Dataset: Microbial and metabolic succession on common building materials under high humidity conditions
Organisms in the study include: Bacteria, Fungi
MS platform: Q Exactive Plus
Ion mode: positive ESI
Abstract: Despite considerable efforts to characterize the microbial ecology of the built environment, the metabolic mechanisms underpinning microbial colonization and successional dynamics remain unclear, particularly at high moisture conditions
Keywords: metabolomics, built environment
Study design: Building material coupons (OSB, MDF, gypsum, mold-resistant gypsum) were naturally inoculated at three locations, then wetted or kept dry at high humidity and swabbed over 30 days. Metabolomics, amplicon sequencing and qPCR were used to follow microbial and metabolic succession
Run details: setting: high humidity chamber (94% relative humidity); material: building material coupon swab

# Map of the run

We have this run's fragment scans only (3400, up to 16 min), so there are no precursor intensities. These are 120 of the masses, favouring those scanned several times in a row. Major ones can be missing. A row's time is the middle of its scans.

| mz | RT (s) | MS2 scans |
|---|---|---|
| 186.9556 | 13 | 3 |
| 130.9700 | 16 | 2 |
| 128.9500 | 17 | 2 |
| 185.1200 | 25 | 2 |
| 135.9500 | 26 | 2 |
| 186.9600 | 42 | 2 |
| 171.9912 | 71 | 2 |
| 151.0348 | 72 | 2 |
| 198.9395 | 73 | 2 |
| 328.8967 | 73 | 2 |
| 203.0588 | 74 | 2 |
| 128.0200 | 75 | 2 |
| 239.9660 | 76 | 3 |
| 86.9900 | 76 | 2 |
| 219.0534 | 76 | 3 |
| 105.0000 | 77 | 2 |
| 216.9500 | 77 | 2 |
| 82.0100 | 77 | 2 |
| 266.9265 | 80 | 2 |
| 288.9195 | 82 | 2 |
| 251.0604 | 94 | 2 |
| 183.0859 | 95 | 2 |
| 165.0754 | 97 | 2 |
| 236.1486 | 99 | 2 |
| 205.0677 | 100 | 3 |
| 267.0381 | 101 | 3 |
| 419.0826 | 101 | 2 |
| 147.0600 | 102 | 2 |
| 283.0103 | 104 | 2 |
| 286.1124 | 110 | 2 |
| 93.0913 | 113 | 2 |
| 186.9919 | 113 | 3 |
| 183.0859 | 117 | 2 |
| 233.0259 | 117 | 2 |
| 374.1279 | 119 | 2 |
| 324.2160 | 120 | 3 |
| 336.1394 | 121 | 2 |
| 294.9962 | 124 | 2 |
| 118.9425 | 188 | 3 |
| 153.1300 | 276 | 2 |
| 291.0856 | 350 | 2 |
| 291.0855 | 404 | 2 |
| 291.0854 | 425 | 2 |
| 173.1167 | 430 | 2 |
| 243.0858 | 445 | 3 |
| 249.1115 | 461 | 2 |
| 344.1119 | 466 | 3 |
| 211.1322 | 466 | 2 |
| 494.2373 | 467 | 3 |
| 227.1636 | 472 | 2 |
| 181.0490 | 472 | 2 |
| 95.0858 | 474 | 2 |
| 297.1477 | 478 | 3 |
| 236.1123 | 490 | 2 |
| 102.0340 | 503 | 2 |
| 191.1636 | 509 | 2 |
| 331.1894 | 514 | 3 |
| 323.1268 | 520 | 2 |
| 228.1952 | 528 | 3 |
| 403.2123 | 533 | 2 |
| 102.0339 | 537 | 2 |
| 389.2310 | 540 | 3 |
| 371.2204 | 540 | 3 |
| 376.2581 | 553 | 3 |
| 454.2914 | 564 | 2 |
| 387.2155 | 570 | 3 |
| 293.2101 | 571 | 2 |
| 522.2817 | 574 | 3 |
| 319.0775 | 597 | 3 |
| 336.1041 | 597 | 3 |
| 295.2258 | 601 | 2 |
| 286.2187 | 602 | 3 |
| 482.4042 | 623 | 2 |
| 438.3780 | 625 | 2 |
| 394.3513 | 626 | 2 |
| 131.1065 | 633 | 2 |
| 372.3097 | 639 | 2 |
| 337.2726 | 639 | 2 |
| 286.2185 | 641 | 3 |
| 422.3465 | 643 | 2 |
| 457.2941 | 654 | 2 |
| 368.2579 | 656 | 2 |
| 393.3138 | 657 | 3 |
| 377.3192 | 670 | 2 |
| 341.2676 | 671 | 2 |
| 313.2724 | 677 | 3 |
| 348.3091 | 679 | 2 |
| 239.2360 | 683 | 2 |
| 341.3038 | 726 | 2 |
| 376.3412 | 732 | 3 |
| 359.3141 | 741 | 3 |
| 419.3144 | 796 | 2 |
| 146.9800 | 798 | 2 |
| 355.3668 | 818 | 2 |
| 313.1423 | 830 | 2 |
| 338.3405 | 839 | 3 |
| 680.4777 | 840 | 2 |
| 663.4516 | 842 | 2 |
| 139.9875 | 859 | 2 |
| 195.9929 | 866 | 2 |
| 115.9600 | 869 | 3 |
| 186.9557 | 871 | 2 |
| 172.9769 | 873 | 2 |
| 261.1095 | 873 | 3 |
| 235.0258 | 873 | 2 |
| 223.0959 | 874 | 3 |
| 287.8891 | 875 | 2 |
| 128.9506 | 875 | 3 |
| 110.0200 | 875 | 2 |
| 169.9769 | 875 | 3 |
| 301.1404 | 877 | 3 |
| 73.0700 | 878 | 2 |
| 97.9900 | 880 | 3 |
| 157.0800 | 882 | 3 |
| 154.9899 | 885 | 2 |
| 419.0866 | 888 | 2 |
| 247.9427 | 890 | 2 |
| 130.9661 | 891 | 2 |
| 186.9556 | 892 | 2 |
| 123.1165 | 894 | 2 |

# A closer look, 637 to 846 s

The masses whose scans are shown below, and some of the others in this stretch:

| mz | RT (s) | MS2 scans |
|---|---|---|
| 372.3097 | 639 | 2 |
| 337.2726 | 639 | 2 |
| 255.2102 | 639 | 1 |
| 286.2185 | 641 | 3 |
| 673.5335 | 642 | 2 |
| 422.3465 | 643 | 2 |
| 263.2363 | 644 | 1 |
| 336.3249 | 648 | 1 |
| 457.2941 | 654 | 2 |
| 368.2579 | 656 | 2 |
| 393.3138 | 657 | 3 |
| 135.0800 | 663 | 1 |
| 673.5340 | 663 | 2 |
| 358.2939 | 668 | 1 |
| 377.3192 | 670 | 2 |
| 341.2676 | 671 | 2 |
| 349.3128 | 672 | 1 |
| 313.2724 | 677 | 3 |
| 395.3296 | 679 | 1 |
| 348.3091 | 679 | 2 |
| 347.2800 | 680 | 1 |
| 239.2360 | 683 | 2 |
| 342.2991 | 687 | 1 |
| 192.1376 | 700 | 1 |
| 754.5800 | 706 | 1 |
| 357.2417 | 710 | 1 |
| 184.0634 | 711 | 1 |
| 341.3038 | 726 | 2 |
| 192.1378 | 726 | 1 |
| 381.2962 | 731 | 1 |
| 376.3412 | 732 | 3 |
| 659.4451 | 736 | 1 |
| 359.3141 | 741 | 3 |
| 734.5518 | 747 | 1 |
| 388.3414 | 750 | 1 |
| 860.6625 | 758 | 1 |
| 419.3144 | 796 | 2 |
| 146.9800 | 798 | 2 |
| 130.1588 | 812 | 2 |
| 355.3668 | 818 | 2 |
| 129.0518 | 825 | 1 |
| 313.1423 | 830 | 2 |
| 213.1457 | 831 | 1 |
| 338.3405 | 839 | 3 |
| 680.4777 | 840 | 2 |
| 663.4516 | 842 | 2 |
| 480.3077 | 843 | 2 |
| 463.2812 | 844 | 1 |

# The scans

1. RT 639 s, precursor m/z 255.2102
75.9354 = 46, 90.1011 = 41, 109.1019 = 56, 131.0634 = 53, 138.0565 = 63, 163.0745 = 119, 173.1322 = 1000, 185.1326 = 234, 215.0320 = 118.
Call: Peaks explained: 185.1326 C14H17+, 173.1322 C13H17+. Ion formula C19H27+; adduct and structure open.

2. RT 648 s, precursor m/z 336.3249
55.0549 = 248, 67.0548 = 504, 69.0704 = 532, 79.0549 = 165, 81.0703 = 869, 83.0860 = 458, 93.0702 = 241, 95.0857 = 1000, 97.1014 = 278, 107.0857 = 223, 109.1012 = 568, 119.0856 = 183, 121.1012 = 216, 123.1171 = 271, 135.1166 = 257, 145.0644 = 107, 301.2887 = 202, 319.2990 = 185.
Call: Ion formula C22H42NO+; adduct and structure open.

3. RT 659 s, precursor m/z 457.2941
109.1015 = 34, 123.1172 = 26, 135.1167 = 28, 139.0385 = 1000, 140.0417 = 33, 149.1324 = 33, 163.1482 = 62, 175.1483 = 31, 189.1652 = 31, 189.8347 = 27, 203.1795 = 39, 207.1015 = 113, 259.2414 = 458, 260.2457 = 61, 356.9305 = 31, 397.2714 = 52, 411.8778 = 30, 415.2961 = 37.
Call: Peaks explained: 259.2414 C19H31+, 207.1015 C12H15O3+, 139.0385 C7H7O3+. Ion C28H41O5+, likely [M+H]+ of C28H40O5; structure open. Likely class: Naphthopyrans.

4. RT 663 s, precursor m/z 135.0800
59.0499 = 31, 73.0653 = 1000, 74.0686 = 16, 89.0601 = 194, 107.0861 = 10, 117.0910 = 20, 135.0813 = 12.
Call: Ion formula C9H11O+; adduct and structure open.

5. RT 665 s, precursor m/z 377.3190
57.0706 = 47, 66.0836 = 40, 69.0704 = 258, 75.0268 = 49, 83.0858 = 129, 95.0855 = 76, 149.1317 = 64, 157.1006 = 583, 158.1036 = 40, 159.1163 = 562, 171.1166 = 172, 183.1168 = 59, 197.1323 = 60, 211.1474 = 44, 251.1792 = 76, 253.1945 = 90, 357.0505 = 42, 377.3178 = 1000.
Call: Ion formula C28H41+; adduct and structure open.
Chance of each structure for C28H44O2 [M+H-2H2O]+:
  CC1=C(C=CC2=CCCC3(C)C2CCC3C(C)C=CC(C)C(C)C)CC(O)CC1O (0.06)
  CC(C)C(C)C=CC(C)C1CCC2C3=C(CCC21C)C1(C)CCC(O)CC1(O)C=C3 (in silico) (0.05)
  none of these (0.89)

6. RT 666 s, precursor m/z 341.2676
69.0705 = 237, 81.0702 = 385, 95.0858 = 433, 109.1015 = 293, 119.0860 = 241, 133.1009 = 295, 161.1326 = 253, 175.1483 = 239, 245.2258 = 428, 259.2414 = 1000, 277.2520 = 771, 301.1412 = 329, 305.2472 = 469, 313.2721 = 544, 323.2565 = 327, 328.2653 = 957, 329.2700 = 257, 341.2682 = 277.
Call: Assigned ions: 277.2520 C19H33O+, 259.2414 C19H31+. Ion C20H37O4+, likely [M+H]+ of C20H36O4; structure open.

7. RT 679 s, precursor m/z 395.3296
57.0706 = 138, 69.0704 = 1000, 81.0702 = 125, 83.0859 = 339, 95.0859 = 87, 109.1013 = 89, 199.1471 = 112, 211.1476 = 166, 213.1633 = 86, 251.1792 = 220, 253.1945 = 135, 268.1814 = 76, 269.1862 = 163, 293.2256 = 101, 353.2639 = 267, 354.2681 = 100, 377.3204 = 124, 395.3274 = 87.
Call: Ion formula C28H43O+; adduct and structure open. Likely class: Steroids and steroid derivatives.

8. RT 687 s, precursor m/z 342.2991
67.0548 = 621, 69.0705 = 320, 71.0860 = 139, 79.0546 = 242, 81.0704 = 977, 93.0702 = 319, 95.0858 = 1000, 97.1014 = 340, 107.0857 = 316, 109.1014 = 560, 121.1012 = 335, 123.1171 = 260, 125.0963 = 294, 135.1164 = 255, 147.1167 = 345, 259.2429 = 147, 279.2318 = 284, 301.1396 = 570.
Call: Assigned product ions: 147.1167 C11H15+, 109.1014 C8H13+, 97.1014 C7H13+, 95.0858 C7H11+, 81.0704 C6H9+, 67.0548 C5H7+. Ion C20H40NO3+, likely [M+NH4]+ of C20H36O3; structure open.

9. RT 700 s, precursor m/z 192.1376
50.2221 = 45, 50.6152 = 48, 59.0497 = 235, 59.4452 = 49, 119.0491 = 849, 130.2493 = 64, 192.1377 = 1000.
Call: Peaks explained: 119.0491 C8H7O+, 59.0497 C3H7O+. Ion formula C12H18NO+; adduct and structure open. Likely class: Benzene and substituted derivatives.

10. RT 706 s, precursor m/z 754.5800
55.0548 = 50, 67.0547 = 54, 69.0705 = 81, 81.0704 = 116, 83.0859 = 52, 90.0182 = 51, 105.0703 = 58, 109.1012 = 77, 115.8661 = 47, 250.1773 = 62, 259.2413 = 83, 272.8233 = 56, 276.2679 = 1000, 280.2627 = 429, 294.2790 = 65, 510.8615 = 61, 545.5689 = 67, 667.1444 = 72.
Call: Ion C43H80NO9+, likely [M+H]+ of C43H79NO9; structure open.

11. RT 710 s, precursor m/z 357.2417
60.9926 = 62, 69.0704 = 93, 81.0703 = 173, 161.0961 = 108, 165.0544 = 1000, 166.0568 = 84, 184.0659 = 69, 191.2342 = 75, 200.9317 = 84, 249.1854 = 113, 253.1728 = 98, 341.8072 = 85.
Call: Fragments: 249.1854 C16H25O2+, 165.0544 C9H9O3+, 161.0961 C11H13O+, 81.0703 C6H9+. Ion formula C23H33O3+; adduct and structure open.

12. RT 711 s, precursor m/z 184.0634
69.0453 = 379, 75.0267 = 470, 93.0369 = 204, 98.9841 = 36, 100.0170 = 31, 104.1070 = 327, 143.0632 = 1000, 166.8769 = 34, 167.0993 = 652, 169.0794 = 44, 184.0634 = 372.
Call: Mass differences fit SO3 to 104.1070. Small ions: 104.1070 C5H14NO+, 69.0453 C3H5N2+. Commonly read as 104.1070 (choline), though other structures fit. No formula scored well. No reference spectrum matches.

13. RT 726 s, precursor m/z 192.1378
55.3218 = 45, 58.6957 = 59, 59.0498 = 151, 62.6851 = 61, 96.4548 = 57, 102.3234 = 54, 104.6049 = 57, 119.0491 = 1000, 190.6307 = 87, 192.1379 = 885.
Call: Ion formula C12H18NO+; adduct and structure open. Likely class: Benzene and substituted derivatives.

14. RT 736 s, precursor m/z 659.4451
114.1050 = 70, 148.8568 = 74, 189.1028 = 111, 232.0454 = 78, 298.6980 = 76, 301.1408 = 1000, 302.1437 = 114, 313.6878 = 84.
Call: Ranked ion formulas (unconfirmed): C34H63N2O10+ 0.09. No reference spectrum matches.

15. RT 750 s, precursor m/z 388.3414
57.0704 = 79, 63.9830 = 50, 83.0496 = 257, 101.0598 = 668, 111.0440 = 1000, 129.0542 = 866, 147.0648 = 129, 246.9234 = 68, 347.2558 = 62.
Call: Assigned product ions: 129.0542 C6H9O3+, 111.0440 C6H7O2+, 101.0598 C5H9O2+, 83.0496 C5H7O+. Ion formula C22H46NO4+; adduct and structure open. Likely class: Fatty Acyls.

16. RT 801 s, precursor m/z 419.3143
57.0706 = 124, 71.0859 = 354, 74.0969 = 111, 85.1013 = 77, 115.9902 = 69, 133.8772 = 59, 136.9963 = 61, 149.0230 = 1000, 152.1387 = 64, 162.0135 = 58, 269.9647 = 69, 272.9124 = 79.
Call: Small ions: 85.1013 C6H13+, 74.0969 C4H12N+, 71.0859 C5H11+, 57.0706 C4H9+. No formula scored well. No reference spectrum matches.

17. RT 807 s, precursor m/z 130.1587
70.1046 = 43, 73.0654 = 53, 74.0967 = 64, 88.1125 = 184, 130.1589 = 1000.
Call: Ion formula C8H20N+; adduct and structure open. Likely class: Organonitrogen compounds.

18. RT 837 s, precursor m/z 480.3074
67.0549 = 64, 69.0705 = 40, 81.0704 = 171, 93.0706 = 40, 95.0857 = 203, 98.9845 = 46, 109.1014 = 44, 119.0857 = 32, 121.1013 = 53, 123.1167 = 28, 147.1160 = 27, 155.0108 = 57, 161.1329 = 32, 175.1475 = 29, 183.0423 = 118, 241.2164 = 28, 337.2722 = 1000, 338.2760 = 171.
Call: Fragment formulas: 337.2722 C21H37O3+, 95.0857 C7H11+, 81.0704 C6H9+. [M+NH4]+ of C23H43O7P; a weak lead is CCCCCC=CCC=CCCCCCCCC(=O)OCC(O)COP(=O)(O)OCC or something close to it. Likely class: Glycerophospholipids.
Chance of each structure for C23H43O7P [M+NH4]+:
  CCCCCC=CCC=CCCCCCCCC(=O)OCC(O)COP(=O)(O)OCC (0.31)
  CCCCCC=CCC=CCCCCCCCC(=O)OC(CO)COP(=O)(O)OCC (in silico) (0.04)
  none of these (0.65)

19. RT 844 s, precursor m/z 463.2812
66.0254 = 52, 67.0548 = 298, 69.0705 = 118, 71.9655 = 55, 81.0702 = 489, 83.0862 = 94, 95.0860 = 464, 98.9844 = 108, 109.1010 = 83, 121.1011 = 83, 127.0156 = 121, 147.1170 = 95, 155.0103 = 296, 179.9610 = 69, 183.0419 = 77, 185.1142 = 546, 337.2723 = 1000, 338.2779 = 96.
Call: Appears at about the same time as scan 18, and the two masses fit one molecule, C23H43O7P, as [M+NH4]+ there and [M+H]+ here. Assigned ions: 337.2723 C21H37O3+, 95.0860 C7H11+, 81.0702 C6H9+. [M+H]+ of C23H43O7P; a weak lead is CCCCCC=CCC=CCCCCCCCC(=O)OCC(O)COP(=O)(O)OCC or something close to it. Likely class: Glycerophospholipids.
Chance of each structure for C23H43O7P [M+H]+:
  CCCCCC=CCC=CCCCCCCCC(=O)OCC(O)COP(=O)(O)OCC (0.30)
  CCCCCC=CCC=CCCCCCCCC(=O)OC(CO)COP(=O)(O)OCC (in silico) (0.03)
  none of these (0.67)

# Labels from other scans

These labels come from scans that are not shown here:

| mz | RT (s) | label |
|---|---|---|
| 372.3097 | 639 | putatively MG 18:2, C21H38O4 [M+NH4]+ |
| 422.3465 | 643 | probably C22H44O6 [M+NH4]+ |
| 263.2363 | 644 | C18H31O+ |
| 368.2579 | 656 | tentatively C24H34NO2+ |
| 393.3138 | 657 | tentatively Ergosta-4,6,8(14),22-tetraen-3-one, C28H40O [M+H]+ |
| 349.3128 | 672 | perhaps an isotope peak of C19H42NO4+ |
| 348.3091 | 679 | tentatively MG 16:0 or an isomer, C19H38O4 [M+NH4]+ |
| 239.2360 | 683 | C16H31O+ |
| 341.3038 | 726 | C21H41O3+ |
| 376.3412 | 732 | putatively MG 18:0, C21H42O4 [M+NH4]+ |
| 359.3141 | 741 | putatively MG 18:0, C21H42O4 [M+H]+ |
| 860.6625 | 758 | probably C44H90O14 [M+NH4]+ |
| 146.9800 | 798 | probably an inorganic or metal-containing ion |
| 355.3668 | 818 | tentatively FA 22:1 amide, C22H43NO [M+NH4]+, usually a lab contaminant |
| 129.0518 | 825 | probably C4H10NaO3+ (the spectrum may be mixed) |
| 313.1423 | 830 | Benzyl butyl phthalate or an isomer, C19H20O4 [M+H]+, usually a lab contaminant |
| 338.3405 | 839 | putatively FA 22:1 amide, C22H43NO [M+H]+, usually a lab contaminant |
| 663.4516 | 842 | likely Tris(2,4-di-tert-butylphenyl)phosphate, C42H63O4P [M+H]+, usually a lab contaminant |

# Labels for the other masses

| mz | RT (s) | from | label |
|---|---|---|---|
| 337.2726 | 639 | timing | probably [M+H-H2O]+ of the molecule that gives 372.3097 (putatively MG 18:2) |
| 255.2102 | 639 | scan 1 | C19H27+ |
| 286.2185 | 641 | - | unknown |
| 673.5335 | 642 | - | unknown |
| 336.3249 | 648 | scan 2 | C22H42NO+ |
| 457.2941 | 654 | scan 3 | probably C28H40O5 [M+H]+ |
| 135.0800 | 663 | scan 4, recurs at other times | probably C9H11O+ (perhaps background, or a peak's tail) |
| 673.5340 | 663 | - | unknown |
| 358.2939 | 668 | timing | probably [M+NH4]+ of the molecule that gives 341.2676 (C20H36O4) |
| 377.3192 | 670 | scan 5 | C28H41+ |
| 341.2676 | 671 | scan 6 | probably C20H36O4 [M+H]+ |
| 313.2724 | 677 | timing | probably [M+H-H2O]+ of the molecule that gives 348.3091 (tentatively MG 16:0 or an isomer) |
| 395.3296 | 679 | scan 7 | C28H43O+ |
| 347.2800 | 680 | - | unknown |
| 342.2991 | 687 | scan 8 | probably C20H36O3 [M+NH4]+ |
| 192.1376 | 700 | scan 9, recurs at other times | C12H18NO+ (perhaps background, or a peak's tail) |
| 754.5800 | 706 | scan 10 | probably C43H79NO9 [M+H]+ |
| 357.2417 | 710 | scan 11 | C23H33O3+ |
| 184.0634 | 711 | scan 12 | unknown |
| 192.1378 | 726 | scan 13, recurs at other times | C12H18NO+ (perhaps background, or a peak's tail) |
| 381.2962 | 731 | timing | probably [M+Na]+ of the molecule that gives 376.3412 (putatively MG 18:0) |
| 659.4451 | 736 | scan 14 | unknown |
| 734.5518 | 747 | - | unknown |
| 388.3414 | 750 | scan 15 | C22H46NO4+ |
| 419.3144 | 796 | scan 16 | unknown |
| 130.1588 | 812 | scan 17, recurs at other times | C8H20N+ (perhaps background, or a peak's tail) |
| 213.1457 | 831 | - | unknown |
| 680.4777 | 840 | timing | probably [M+NH4]+ of the molecule that gives 663.4516 (likely Tris(2,4-di-tert-butylphenyl)phosphate), usually a lab contaminant |
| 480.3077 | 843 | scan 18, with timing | probably [M+NH4]+ of the molecule that gives 463.2812 (tentatively CCCCCC=CCC=CCCCCCCCC(=O)OCC(O)COP(=O)(O)OCC or an isomer) |
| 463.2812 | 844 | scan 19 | tentatively CCCCCC=CCC=CCCCCCCCC(=O)OCC(O)COP(=O)(O)OCC or an isomer, C23H43O7P [M+H]+ |

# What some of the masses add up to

- At 639 s, 2 masses probably come from one molecule, putatively MG 18:2 (C21H38O4): 372.3097 [M+NH4]+ and 337.2726 [M+H-H2O]+.
- At 671 s, 2 masses probably come from one molecule, C20H36O4: 341.2676 [M+H]+ and 358.2939 [M+NH4]+.
- At 679 s, 2 masses probably come from one molecule, tentatively MG 16:0 or an isomer (C19H38O4): 348.3091 [M+NH4]+ and 313.2724 [M+H-H2O]+.
- At 732 s, 2 masses probably come from one molecule, putatively MG 18:0 (C21H42O4): 376.3412 [M+NH4]+ and 381.2962 [M+Na]+.
- At 842 s, 2 masses probably come from one molecule, likely Tris(2,4-di-tert-butylphenyl)phosphate (C42H63O4P), usually a lab contaminant: 663.4516 [M+H]+ and 680.4777 [M+NH4]+.
- At 844 s, 2 masses probably come from one molecule, tentatively CCCCCC=CCC=CCCCCCCCC(=O)OCC(O)COP(=O)(O)OCC or an isomer (C23H43O7P): 463.2812 [M+H]+ and 480.3077 [M+NH4]+.